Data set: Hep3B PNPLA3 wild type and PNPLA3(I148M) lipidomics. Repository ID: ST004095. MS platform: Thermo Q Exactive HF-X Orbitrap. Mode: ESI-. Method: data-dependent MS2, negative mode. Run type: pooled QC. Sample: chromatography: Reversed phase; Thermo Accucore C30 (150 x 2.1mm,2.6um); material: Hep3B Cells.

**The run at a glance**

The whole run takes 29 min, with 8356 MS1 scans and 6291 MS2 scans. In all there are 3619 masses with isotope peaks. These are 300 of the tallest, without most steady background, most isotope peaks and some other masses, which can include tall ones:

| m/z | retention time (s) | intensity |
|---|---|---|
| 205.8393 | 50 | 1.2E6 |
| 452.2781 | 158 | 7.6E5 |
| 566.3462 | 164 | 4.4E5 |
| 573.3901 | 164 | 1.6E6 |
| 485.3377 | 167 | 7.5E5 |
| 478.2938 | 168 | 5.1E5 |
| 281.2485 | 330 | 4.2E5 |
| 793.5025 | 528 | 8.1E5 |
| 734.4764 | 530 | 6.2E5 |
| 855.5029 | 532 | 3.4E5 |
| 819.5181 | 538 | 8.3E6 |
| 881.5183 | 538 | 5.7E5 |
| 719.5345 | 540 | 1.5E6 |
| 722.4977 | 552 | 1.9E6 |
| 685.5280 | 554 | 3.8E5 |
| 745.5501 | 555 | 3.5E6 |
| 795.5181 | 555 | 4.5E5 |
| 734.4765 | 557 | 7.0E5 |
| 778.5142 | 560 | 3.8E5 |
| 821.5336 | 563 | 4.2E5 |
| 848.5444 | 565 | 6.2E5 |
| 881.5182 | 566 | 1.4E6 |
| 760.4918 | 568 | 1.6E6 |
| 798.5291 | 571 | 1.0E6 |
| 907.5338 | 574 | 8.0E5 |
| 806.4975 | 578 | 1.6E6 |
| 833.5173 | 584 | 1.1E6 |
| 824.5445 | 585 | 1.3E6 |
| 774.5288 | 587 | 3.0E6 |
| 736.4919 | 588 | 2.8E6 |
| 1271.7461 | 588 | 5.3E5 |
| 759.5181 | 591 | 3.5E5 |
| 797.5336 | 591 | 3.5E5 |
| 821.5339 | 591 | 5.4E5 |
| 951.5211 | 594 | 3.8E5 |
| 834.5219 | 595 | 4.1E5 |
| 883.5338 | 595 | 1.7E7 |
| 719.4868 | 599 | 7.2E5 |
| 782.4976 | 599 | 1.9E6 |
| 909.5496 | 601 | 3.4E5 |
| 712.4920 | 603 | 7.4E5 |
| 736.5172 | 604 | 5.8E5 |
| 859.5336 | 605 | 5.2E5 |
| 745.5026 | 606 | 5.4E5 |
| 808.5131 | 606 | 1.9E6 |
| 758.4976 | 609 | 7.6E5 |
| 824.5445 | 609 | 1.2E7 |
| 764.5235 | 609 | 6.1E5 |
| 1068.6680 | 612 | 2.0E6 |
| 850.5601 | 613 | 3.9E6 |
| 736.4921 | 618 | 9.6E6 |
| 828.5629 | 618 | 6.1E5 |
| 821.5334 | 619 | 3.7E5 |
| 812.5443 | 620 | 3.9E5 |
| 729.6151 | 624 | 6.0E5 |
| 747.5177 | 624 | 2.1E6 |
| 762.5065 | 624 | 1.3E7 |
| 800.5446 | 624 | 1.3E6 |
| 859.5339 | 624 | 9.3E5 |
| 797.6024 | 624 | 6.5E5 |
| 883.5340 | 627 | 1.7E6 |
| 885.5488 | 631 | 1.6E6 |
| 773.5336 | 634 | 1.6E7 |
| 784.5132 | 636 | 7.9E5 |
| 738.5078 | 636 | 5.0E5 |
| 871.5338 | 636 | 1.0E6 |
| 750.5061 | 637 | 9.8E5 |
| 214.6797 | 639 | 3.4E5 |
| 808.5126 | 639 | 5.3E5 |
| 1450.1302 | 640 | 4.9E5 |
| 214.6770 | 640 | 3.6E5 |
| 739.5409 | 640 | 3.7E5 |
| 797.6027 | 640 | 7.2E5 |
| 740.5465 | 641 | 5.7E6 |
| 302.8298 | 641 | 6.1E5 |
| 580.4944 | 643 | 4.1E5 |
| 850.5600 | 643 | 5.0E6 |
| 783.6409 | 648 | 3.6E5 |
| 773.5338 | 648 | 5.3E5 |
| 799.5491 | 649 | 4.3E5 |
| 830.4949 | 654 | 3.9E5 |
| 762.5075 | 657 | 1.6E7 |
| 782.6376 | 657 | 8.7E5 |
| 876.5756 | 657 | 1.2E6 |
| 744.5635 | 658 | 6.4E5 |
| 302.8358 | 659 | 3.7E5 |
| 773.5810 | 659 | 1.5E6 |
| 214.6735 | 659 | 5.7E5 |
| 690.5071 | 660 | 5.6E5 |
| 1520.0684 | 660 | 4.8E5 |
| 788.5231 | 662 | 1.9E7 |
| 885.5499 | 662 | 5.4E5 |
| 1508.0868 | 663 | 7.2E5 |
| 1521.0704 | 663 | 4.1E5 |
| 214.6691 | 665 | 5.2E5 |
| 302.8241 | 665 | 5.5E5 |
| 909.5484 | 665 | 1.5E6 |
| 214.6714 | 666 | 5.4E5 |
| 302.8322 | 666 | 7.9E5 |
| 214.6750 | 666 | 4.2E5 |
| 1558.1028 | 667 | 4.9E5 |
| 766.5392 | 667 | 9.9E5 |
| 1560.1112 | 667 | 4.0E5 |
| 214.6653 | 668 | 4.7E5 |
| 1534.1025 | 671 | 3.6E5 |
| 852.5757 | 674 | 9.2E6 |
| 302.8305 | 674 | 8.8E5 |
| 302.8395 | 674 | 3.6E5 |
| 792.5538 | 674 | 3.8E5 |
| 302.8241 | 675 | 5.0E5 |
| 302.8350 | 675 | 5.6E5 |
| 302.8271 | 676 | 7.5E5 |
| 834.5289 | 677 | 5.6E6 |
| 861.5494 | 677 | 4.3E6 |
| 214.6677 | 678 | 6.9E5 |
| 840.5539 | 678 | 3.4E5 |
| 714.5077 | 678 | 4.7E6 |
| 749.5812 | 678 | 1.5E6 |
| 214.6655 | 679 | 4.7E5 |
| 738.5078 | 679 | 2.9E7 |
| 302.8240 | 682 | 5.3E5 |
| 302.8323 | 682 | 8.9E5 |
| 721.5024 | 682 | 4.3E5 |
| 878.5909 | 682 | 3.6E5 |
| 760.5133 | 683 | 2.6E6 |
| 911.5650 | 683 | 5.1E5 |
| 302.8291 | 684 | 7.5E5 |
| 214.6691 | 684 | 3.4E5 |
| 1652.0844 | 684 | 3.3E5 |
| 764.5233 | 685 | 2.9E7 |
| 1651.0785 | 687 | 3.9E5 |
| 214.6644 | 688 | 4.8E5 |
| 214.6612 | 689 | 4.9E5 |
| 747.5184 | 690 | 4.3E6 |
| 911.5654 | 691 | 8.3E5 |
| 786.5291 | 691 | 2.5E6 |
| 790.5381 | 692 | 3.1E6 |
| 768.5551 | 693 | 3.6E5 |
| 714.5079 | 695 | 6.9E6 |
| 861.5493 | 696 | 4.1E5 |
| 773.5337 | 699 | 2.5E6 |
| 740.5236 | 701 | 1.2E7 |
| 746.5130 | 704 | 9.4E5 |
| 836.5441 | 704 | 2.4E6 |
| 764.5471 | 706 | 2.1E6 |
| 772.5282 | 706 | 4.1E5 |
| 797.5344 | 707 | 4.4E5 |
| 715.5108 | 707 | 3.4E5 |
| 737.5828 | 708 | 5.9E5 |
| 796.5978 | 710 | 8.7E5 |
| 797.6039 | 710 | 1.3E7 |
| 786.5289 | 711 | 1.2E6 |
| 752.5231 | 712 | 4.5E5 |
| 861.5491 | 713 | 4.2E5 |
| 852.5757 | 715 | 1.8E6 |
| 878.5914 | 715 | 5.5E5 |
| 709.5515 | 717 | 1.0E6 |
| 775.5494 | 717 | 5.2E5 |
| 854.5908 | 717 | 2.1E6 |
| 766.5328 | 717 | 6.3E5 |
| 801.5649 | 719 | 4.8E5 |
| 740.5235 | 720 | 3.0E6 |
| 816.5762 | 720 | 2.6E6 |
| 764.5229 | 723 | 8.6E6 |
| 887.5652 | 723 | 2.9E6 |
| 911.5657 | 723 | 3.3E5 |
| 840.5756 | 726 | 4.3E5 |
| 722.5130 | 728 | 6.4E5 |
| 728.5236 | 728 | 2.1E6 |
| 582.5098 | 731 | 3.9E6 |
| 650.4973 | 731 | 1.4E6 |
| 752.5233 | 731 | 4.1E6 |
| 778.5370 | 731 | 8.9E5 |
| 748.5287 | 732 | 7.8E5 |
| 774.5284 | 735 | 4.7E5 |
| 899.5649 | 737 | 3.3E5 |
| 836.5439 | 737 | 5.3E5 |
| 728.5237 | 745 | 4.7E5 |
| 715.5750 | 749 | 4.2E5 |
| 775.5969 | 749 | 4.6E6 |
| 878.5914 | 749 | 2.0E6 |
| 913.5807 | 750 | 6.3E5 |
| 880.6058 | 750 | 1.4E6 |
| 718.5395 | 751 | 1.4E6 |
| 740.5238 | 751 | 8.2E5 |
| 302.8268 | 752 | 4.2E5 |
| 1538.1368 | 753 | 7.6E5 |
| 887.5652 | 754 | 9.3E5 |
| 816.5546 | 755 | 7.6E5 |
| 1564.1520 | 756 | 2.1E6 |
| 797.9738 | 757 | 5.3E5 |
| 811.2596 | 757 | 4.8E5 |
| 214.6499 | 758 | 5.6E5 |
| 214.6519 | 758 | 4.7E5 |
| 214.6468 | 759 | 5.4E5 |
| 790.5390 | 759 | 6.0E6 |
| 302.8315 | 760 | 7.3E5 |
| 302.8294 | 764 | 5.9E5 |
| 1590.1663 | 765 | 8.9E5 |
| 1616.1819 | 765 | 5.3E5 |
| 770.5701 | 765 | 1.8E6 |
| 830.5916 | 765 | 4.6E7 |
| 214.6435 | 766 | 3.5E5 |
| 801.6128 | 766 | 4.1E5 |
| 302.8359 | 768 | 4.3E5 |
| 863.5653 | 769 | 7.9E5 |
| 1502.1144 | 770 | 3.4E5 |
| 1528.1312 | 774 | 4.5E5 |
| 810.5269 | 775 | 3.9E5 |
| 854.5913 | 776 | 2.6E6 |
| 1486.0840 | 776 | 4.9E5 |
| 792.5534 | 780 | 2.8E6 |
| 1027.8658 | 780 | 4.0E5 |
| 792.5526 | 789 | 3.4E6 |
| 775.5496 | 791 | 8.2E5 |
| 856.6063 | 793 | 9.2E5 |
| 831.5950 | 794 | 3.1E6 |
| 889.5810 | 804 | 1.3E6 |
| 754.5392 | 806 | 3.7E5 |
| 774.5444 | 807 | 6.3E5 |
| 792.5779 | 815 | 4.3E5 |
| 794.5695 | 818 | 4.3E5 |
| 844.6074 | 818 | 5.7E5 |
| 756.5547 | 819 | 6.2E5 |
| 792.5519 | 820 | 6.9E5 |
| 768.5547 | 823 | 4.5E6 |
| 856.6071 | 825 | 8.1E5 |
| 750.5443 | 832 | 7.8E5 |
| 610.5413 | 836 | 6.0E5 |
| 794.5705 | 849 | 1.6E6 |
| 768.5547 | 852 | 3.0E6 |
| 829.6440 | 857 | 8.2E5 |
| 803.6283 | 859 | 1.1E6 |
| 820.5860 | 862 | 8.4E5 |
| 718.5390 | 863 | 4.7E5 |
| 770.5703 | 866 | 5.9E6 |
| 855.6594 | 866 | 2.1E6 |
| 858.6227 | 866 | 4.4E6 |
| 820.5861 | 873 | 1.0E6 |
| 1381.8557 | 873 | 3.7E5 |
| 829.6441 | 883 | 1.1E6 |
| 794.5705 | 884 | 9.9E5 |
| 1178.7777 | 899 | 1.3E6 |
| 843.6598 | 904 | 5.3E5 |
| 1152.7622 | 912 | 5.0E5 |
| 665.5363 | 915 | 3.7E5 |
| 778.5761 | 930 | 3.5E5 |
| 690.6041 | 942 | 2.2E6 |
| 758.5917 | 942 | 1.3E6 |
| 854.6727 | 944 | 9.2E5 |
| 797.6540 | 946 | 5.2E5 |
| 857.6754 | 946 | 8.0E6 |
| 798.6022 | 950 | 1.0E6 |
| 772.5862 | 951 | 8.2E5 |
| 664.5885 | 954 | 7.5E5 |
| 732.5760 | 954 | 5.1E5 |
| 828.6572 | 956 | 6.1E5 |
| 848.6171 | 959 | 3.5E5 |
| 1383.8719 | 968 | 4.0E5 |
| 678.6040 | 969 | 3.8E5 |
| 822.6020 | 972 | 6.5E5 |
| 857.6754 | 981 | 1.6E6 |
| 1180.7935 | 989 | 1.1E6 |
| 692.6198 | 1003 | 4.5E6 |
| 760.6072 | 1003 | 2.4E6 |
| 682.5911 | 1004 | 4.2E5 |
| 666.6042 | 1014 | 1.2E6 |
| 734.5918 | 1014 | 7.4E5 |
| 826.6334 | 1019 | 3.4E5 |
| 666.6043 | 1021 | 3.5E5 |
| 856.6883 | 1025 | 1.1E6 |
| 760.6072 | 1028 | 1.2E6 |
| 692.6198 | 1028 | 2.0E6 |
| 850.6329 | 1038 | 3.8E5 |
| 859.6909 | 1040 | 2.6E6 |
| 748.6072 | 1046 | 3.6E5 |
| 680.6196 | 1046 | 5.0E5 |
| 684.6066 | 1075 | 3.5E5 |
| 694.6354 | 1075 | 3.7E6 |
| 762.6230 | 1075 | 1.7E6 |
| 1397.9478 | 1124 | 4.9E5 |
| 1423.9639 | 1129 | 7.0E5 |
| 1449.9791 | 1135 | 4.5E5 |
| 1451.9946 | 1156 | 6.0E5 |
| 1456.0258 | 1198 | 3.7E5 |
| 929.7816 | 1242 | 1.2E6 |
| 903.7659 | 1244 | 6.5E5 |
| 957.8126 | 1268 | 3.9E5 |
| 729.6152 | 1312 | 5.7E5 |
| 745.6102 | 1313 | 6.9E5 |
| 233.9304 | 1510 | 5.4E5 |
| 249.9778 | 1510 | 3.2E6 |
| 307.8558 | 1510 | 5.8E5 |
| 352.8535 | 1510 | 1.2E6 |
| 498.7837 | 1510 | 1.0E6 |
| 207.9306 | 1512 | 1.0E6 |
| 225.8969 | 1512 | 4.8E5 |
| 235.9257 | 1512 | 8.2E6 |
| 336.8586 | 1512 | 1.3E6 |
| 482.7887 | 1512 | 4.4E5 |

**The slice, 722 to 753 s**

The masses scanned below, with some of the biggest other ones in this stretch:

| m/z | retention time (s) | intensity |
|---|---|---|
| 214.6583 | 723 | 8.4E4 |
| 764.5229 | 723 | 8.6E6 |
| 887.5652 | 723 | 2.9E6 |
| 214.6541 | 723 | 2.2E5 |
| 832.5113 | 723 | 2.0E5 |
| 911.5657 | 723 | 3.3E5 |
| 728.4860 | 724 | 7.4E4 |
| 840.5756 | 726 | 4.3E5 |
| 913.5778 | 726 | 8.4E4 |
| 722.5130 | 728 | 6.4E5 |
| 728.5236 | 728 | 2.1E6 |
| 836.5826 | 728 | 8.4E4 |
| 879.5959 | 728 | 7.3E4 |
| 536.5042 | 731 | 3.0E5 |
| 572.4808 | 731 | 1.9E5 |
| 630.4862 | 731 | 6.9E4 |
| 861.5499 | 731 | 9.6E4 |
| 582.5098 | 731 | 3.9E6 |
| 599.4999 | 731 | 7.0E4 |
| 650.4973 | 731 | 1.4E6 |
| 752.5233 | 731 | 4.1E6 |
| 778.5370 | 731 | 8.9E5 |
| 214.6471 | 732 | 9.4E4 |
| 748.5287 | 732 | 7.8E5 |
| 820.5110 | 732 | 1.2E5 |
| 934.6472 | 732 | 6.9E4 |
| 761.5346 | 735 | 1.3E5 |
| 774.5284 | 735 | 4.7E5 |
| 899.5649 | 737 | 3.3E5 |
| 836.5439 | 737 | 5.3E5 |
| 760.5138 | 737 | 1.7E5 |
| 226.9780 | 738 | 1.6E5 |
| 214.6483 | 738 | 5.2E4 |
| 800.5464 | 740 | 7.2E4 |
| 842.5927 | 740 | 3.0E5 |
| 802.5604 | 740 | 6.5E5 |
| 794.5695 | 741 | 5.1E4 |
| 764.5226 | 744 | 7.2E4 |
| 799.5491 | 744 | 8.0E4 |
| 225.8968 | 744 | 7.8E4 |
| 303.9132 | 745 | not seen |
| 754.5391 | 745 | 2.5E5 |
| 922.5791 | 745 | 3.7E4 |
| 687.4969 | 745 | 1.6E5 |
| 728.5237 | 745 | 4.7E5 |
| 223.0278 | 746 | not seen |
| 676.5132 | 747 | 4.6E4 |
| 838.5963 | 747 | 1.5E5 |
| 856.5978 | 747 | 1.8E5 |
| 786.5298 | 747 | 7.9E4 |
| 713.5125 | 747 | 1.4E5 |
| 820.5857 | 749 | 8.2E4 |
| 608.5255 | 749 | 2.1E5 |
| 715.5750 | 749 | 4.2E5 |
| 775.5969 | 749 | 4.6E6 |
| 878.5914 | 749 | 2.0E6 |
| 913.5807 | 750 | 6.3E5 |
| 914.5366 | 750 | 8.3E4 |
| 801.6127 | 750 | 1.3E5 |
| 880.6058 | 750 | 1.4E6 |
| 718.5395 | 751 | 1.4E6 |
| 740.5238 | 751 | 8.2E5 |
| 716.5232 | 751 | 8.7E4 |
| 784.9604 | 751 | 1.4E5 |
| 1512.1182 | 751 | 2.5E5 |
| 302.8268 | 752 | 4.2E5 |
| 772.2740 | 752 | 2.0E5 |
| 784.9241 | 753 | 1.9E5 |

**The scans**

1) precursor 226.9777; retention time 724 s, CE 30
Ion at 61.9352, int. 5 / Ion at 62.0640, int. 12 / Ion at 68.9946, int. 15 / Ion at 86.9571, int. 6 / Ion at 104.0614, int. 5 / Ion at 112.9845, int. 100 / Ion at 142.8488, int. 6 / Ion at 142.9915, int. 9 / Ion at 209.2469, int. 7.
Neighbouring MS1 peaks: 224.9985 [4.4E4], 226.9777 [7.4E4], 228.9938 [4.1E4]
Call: Ion formula probably C4HF6O4-.

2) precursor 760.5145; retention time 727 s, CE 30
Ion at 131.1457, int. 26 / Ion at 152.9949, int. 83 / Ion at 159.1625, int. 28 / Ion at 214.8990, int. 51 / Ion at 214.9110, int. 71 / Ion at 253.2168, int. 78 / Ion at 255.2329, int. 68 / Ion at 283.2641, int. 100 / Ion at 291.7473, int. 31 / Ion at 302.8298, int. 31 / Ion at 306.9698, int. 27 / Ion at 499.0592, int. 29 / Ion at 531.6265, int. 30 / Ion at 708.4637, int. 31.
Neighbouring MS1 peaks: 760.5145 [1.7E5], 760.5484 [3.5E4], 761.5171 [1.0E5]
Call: Ion formula probably C40H75NO10P-.

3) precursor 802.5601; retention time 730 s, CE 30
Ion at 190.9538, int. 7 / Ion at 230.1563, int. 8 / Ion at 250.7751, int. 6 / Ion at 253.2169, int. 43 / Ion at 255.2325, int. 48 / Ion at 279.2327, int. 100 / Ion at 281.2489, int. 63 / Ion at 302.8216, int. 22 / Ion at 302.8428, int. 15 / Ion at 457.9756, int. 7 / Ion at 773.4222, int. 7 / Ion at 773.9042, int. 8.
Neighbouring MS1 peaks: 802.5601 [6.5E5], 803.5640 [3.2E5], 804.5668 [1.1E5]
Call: Ion formula probably C43H81NO10P-. Likely class: Glycerophospholipids.
Peaks: 281.2489 C18H33O2-; 279.2327 C18H31O2-; 255.2325 C16H31O2-; 253.2169 C16H29O2-

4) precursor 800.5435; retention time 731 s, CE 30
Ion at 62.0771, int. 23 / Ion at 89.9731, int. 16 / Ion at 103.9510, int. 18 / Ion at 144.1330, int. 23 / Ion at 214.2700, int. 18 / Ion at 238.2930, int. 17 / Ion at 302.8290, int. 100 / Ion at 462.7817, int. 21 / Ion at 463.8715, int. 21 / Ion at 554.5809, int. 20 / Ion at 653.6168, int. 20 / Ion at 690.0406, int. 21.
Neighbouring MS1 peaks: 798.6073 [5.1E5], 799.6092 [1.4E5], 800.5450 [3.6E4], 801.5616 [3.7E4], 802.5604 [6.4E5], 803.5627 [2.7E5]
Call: Ion formula probably C43H79NO10P-. This ion alone may not settle the call. Much of the strong signal is not assigned to this ion.

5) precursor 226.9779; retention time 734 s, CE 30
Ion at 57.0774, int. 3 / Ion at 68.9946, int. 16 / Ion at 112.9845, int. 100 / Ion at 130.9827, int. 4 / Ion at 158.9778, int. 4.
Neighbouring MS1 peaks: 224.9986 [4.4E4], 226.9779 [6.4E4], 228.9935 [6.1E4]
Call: Ion formula probably C4HF6O4-. This scan alone may not settle the call.
Peaks: 112.9845 C2F3O2-

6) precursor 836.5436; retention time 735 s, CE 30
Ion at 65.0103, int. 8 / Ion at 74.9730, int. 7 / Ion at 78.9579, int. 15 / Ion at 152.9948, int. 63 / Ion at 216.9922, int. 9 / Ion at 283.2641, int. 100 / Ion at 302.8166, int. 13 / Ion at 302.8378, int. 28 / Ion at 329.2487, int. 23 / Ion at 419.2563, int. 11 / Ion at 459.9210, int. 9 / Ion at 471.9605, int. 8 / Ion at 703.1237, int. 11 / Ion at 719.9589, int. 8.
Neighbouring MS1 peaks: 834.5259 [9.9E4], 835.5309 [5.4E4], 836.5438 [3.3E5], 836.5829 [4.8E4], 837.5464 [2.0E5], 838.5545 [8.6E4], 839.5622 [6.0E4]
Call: Comes out with scan 4, and the two masses fit one molecule, C42H78NO8P, as [M+HCOO]- there and [M-H+CH3COONa]- here. From this scan alone: Likely the lipid PS 40:5 (C46H80NO10P, [M-H]-). This scan alone may not settle the call.
Peaks: 419.2563 C21H40O6P-; 329.2487 C22H33O2-; 283.2641 C18H35O2-; 152.9948 C3H6O5P-

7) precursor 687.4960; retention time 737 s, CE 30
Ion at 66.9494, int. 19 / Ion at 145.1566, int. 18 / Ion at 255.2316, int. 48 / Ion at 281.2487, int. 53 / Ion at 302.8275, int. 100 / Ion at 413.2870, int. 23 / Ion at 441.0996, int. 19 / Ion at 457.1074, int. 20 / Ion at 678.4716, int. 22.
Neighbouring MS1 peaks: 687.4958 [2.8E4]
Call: Composition C38H72O8P-; not identified further. This scan alone may not settle the call. Much of the strong signal is not assigned to this ion.

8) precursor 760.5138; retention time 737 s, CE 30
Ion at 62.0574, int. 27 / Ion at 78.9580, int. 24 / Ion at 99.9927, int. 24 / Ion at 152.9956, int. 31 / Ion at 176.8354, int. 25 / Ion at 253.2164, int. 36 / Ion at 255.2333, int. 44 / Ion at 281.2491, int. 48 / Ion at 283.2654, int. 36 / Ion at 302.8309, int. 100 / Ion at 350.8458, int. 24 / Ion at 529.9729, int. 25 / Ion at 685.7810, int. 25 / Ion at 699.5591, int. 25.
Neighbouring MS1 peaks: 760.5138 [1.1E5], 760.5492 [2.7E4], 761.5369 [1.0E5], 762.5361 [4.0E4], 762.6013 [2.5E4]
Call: Ion formula probably C40H75NO10P-. Much of the strong signal is not assigned to this ion.

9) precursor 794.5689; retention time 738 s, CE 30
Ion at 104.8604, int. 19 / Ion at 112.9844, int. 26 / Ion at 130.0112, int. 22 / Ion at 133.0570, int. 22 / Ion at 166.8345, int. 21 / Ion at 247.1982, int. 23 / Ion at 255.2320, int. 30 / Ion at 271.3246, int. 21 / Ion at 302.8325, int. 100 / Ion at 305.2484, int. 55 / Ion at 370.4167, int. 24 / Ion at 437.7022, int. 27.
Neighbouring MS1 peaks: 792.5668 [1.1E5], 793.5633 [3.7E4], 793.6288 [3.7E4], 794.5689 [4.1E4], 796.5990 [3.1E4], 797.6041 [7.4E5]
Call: Ion formula probably C45H81NO8P-. This ion alone may not settle the call. Much of the strong signal is not assigned to this ion.

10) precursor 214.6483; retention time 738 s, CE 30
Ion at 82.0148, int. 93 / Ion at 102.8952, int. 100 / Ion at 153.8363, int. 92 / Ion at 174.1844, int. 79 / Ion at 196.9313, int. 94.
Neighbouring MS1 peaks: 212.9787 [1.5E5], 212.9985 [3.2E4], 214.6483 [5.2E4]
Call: Likely inorganic or metal-containing ion.

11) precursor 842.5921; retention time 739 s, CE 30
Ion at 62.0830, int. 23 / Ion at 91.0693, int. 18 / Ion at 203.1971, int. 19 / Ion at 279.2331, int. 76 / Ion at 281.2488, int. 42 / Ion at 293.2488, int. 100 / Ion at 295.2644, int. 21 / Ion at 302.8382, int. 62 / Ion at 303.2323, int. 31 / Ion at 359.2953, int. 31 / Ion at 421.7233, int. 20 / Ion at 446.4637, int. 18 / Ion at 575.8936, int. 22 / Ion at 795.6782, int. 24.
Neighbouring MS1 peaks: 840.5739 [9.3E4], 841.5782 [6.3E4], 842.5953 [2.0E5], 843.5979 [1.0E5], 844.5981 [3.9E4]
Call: Ion formula probably C46H85NO10P-. Likely class: Glycerophospholipids.
Peaks: 359.2953 C24H39O2-; 303.2323 C20H31O2-; 295.2644 C19H35O2-; 293.2488 C19H33O2-; 281.2488 C18H33O2-; 279.2331 C18H31O2-

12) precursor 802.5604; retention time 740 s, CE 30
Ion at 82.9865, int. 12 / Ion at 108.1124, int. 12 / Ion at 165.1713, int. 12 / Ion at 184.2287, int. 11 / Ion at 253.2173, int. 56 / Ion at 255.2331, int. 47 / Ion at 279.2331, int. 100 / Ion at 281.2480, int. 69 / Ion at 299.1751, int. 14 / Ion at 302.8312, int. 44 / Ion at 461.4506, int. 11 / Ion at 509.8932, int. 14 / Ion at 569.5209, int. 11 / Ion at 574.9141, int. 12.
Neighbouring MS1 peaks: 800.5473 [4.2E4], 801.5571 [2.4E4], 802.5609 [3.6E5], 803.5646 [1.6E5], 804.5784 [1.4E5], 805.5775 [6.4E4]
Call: Composition C43H81NO10P-; not identified further. Likely class: Glycerophospholipids.
Peaks: 281.2480 C18H33O2-; 279.2331 C18H31O2-; 255.2331 C16H31O2-; 253.2173 C16H29O2-

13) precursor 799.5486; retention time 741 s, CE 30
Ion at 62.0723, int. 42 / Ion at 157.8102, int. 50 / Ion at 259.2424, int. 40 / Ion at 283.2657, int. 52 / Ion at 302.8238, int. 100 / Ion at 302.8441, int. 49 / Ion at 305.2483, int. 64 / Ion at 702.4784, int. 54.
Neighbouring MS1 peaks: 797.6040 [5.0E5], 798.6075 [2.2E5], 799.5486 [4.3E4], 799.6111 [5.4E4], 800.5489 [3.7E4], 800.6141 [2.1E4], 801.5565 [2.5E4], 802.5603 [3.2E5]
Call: Ion formula probably C44H80O10P-. The spectrum may be mixed.

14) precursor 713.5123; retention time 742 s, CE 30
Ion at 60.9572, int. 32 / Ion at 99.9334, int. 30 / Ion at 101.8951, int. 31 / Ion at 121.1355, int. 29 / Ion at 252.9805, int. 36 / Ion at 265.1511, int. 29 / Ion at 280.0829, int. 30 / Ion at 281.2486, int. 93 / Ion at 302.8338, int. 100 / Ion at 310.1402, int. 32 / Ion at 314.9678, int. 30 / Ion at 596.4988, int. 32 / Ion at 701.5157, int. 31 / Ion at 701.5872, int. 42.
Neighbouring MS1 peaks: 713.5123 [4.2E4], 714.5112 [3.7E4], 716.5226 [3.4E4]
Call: Ion formula probably C40H74O8P-. Much of the strong signal is not assigned to this ion.

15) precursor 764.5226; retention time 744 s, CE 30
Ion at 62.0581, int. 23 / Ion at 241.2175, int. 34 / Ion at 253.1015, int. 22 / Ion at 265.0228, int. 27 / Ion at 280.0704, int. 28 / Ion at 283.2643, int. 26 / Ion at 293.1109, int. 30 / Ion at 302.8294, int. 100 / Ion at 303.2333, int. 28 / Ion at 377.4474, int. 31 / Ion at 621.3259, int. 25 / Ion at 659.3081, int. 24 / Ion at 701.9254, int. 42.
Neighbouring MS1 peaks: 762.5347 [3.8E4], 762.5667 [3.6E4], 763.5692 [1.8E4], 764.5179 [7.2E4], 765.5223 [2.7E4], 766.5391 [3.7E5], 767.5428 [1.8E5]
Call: Ion formula probably C43H75NO8P-. This ion alone may not settle the call. Much of the strong signal is not assigned to this ion.

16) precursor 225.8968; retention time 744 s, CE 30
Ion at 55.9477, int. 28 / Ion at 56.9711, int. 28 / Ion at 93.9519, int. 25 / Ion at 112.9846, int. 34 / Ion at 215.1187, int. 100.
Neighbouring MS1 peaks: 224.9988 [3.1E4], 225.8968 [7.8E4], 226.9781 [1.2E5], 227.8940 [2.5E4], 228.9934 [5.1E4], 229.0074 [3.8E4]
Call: Likely inorganic or metal-containing ion.

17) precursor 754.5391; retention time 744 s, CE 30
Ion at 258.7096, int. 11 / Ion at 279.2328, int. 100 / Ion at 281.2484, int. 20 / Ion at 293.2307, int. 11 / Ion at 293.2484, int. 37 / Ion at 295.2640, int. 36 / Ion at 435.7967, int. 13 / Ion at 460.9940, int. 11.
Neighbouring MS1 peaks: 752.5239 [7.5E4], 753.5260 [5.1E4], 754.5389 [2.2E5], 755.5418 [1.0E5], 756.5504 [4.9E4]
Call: This mass peaks at the same time as that of scan 4, and together they fit one molecule, C42H78NO8P, as [M+HCOO]- there and [M-H]- here. So this ion is probably C42H77NO8P-.
Peaks: 295.2640 C19H35O2-; 293.2484 C19H33O2-; 281.2484 C18H33O2-; 279.2328 C18H31O2-

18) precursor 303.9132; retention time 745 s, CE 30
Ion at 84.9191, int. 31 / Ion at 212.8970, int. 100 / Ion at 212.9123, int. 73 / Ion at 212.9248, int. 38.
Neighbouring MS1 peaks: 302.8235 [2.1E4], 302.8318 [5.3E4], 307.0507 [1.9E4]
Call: Likely inorganic or metal-containing ion.

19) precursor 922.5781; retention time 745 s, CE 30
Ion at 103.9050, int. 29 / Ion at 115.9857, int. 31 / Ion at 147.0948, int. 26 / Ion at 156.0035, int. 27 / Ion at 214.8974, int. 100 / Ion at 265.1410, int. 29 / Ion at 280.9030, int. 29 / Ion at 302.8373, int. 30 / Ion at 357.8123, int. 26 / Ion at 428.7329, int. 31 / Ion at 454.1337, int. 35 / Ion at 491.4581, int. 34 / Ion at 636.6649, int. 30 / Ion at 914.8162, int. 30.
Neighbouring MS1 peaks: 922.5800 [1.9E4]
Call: Ion formula probably C48H86NNaO12P-. This ion alone may not settle the call. Much of the strong signal is not assigned to this ion.

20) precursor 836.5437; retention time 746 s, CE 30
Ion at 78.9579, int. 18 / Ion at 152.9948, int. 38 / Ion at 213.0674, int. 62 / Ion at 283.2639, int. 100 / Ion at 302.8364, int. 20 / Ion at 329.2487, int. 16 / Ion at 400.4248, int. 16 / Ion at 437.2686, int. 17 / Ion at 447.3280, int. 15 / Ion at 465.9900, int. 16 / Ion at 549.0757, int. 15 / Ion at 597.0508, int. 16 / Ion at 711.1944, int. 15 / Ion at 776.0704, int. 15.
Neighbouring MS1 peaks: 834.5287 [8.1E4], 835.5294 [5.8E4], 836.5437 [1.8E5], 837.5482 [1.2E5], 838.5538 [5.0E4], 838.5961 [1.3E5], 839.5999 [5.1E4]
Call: This mass peaks at the same time as that of scan 4, and together they fit one molecule, C42H78NO8P, as [M+HCOO]- there and [M-H+CH3COONa]- here. Going by this scan only: Likely the lipid PS 40:5 (C46H80NO10P, [M-H]-).
Peaks: 437.2686 C28H37O4-; 329.2487 C22H33O2-; 283.2639 C18H35O2-; 213.0674 C10H14O3P-; 152.9948 C3H6O5P-

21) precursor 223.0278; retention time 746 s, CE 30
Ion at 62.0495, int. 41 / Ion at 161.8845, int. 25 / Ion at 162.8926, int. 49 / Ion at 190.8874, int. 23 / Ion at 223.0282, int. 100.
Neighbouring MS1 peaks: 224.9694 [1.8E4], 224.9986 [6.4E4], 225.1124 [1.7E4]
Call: Likely inorganic or metal-containing ion.

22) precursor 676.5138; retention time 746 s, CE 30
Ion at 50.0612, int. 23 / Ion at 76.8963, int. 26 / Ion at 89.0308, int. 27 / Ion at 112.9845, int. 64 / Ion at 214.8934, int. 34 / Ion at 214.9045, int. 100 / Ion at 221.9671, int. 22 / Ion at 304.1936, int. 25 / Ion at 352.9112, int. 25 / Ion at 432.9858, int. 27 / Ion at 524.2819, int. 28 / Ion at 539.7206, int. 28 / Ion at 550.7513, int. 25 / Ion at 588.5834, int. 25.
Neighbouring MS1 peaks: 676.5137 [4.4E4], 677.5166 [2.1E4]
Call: Likely inorganic or metal-containing ion.

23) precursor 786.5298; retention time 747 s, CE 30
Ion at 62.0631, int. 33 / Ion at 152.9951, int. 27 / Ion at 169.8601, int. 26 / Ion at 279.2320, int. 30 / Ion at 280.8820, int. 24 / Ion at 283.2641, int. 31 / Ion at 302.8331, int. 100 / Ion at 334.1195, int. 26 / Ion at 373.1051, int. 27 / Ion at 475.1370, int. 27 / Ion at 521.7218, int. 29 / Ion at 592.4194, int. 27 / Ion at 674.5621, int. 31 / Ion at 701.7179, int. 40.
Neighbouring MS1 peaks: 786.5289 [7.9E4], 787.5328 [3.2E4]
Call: Ion formula probably C42H77NO10P-. This scan alone may not settle the call. Much of the strong signal is not assigned to this ion.

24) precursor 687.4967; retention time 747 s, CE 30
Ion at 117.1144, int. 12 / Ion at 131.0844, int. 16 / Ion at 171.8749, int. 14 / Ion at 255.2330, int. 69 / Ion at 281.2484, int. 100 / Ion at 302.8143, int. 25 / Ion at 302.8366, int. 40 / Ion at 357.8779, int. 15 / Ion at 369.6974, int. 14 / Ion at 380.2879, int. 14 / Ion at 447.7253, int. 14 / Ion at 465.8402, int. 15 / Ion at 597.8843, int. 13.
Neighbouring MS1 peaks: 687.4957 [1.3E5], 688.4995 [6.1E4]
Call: Likely formula C38H73O8P ([M-H]-, ion C38H72O8P-).

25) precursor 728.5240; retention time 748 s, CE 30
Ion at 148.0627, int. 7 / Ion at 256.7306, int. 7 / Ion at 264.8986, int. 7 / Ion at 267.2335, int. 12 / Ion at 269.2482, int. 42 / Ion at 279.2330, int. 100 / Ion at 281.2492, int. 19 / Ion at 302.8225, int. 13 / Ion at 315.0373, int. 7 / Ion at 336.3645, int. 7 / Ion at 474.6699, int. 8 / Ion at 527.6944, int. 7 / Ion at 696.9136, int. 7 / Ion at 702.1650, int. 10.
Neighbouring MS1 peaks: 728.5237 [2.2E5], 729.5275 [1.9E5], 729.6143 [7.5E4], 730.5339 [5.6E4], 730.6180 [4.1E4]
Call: Likely formula C40H76NO8P ([M-H]-, ion C40H75NO8P-). Likely class: Glycerophospholipids.
Peaks: 281.2492 C18H33O2-; 279.2330 C18H31O2-; 269.2482 C17H33O2-; 267.2335 C17H31O2-

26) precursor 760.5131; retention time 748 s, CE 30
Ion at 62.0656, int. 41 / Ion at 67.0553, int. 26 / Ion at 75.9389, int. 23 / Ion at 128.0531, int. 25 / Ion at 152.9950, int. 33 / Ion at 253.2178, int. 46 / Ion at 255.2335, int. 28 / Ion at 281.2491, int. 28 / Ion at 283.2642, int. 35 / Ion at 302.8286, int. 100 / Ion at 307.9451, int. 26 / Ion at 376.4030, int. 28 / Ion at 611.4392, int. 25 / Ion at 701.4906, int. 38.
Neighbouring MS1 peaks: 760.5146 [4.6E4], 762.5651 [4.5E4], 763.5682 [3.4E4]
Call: Ion formula probably C40H75NO10P-. Much of the strong signal is not assigned to this ion.

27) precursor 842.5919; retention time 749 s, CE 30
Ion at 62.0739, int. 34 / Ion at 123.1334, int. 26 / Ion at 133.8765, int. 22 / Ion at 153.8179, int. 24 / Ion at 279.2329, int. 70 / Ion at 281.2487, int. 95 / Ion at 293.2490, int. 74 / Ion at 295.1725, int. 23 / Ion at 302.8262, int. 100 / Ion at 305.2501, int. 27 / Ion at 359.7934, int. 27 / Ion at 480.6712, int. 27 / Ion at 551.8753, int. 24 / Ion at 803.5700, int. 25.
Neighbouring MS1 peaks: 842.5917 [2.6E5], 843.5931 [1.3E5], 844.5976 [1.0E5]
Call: Ion formula probably C46H85NO10P-.

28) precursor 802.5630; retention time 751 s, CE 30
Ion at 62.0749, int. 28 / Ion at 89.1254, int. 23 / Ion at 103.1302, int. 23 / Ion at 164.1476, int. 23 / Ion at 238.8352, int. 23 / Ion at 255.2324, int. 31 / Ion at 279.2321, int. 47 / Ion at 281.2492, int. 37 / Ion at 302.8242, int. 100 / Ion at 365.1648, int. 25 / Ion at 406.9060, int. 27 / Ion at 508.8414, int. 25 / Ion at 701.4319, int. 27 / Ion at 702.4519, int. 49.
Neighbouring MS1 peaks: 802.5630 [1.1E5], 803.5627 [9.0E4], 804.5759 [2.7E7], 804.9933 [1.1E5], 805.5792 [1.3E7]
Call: Ion formula probably C43H81NO10P-. This scan alone may not settle the call. Much of the strong signal is not assigned to this ion.

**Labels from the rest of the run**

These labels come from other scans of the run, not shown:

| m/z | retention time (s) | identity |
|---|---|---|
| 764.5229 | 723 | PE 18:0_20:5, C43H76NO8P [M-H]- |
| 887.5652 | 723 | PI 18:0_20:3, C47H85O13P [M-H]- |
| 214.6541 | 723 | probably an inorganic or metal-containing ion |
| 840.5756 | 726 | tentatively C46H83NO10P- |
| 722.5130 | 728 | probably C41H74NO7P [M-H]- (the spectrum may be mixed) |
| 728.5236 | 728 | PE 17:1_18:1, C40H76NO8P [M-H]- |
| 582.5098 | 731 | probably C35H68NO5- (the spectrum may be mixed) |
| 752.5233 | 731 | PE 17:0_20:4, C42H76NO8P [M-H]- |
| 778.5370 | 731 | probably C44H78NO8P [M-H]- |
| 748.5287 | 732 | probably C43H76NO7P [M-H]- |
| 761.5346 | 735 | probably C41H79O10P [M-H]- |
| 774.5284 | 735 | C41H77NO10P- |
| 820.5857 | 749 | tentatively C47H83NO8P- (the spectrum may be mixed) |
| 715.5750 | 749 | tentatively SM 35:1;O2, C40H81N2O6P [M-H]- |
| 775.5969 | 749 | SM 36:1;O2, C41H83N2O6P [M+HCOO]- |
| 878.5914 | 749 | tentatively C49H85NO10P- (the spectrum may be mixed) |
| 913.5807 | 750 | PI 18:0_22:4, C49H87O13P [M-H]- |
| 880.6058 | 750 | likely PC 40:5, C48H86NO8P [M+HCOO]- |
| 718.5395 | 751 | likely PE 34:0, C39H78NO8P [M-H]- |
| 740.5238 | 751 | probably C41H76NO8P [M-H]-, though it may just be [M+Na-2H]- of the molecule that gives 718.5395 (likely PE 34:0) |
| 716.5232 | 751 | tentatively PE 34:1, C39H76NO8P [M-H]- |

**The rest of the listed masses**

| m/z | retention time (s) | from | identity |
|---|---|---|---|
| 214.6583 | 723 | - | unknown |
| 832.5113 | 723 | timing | probably [M-H+HCOONa]- of the molecule that gives 764.5229 (PE 18:0_20:5) |
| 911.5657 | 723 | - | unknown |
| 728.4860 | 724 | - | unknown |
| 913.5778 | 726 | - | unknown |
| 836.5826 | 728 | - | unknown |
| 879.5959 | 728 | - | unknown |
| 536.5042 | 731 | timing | probably [M-H]- of the molecule that gives 582.5098 (C34H67NO3) |
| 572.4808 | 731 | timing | probably [M+Cl]- of the molecule that gives 582.5098 (C34H67NO3) |
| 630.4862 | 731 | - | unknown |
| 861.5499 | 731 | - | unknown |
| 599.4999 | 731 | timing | probably [M+NO3]- of the molecule that gives 582.5098 (C34H67NO3) |
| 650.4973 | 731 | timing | probably [M+HCOO+HCOONa]- of the molecule that gives 582.5098 (C34H67NO3) |
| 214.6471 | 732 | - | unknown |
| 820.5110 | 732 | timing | probably [M-H+HCOONa]- of the molecule that gives 752.5233 (PE 17:0_20:4) |
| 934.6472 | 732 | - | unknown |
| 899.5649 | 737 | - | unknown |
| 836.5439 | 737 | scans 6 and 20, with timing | likely PS 40:5, C46H80NO10P [M-H]-, though it may just be [M-H+CH3COONa]- of the molecule that gives 800.5464 (tentatively C42H78NO8P) |
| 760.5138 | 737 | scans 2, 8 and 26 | tentatively C40H75NO10P- |
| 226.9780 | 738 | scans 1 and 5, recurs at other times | tentatively C4HF6O4- (perhaps background, or a peak's tail) |
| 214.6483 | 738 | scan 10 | probably an inorganic or metal-containing ion |
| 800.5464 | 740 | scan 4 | tentatively C43H79NO10P- (the spectrum may be mixed), which with 754.5391 fits [M+HCOO]- of C42H78NO8P |
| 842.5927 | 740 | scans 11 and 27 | tentatively C46H85NO10P- |
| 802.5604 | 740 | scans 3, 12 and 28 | tentatively C43H81NO10P- |
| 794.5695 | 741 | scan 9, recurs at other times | tentatively C45H81NO8P- (the spectrum may be mixed) (perhaps background, or a peak's tail) |
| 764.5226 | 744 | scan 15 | tentatively C43H75NO8P- (the spectrum may be mixed) |
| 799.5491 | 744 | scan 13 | tentatively C44H80O10P- (the spectrum may be mixed) |
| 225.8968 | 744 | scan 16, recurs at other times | probably an inorganic or metal-containing ion (perhaps background, or a peak's tail) |
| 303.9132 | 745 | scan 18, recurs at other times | probably an inorganic or metal-containing ion (not in the survey scan, so doubtful) (perhaps background, or a peak's tail) |
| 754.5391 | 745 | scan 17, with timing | probably [M-H]- of the molecule that gives 800.5464 (tentatively C42H78NO8P) |
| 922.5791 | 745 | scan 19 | tentatively C48H86NNaO12P- (the spectrum may be mixed) |
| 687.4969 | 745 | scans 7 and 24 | probably C38H73O8P [M-H]- |
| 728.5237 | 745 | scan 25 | probably C40H76NO8P [M-H]- |
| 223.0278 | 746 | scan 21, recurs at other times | probably an inorganic or metal-containing ion (not in the survey scan, so doubtful) (perhaps background, or a peak's tail) |
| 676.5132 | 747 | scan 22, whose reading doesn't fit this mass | unknown |
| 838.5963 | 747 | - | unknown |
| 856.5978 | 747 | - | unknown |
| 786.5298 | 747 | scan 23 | tentatively C42H77NO10P- (the spectrum may be mixed) |
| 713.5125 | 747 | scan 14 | tentatively C40H74O8P- (the spectrum may be mixed) |
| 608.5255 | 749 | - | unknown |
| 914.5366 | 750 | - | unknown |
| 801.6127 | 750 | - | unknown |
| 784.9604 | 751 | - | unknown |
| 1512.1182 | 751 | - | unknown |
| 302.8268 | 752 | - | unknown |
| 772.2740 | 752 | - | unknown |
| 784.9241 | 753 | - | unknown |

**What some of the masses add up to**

- At 723 s, 2 masses probably come from one molecule, PE 18:0_20:5 (C43H76NO8P): 764.5229 [M-H]- and 832.5113 [M-H+HCOONa]-.
- At 731 s, 2 masses probably come from one molecule, PE 17:0_20:4 (C42H76NO8P): 752.5233 [M-H]- and 820.5110 [M-H+HCOONa]-.
- At 731 s, 5 masses probably come from one molecule, C34H67NO3: 582.5098 [M+HCOO]-, 536.5042 [M-H]-, 572.4808 [M+Cl]-, 599.4999 [M+NO3]- and 650.4973 [M+HCOO+HCOONa]-.
- At 740 s, 2 masses probably come from one molecule, C42H78NO8P: 800.5464 [M+HCOO]- and 754.5391 [M-H]-.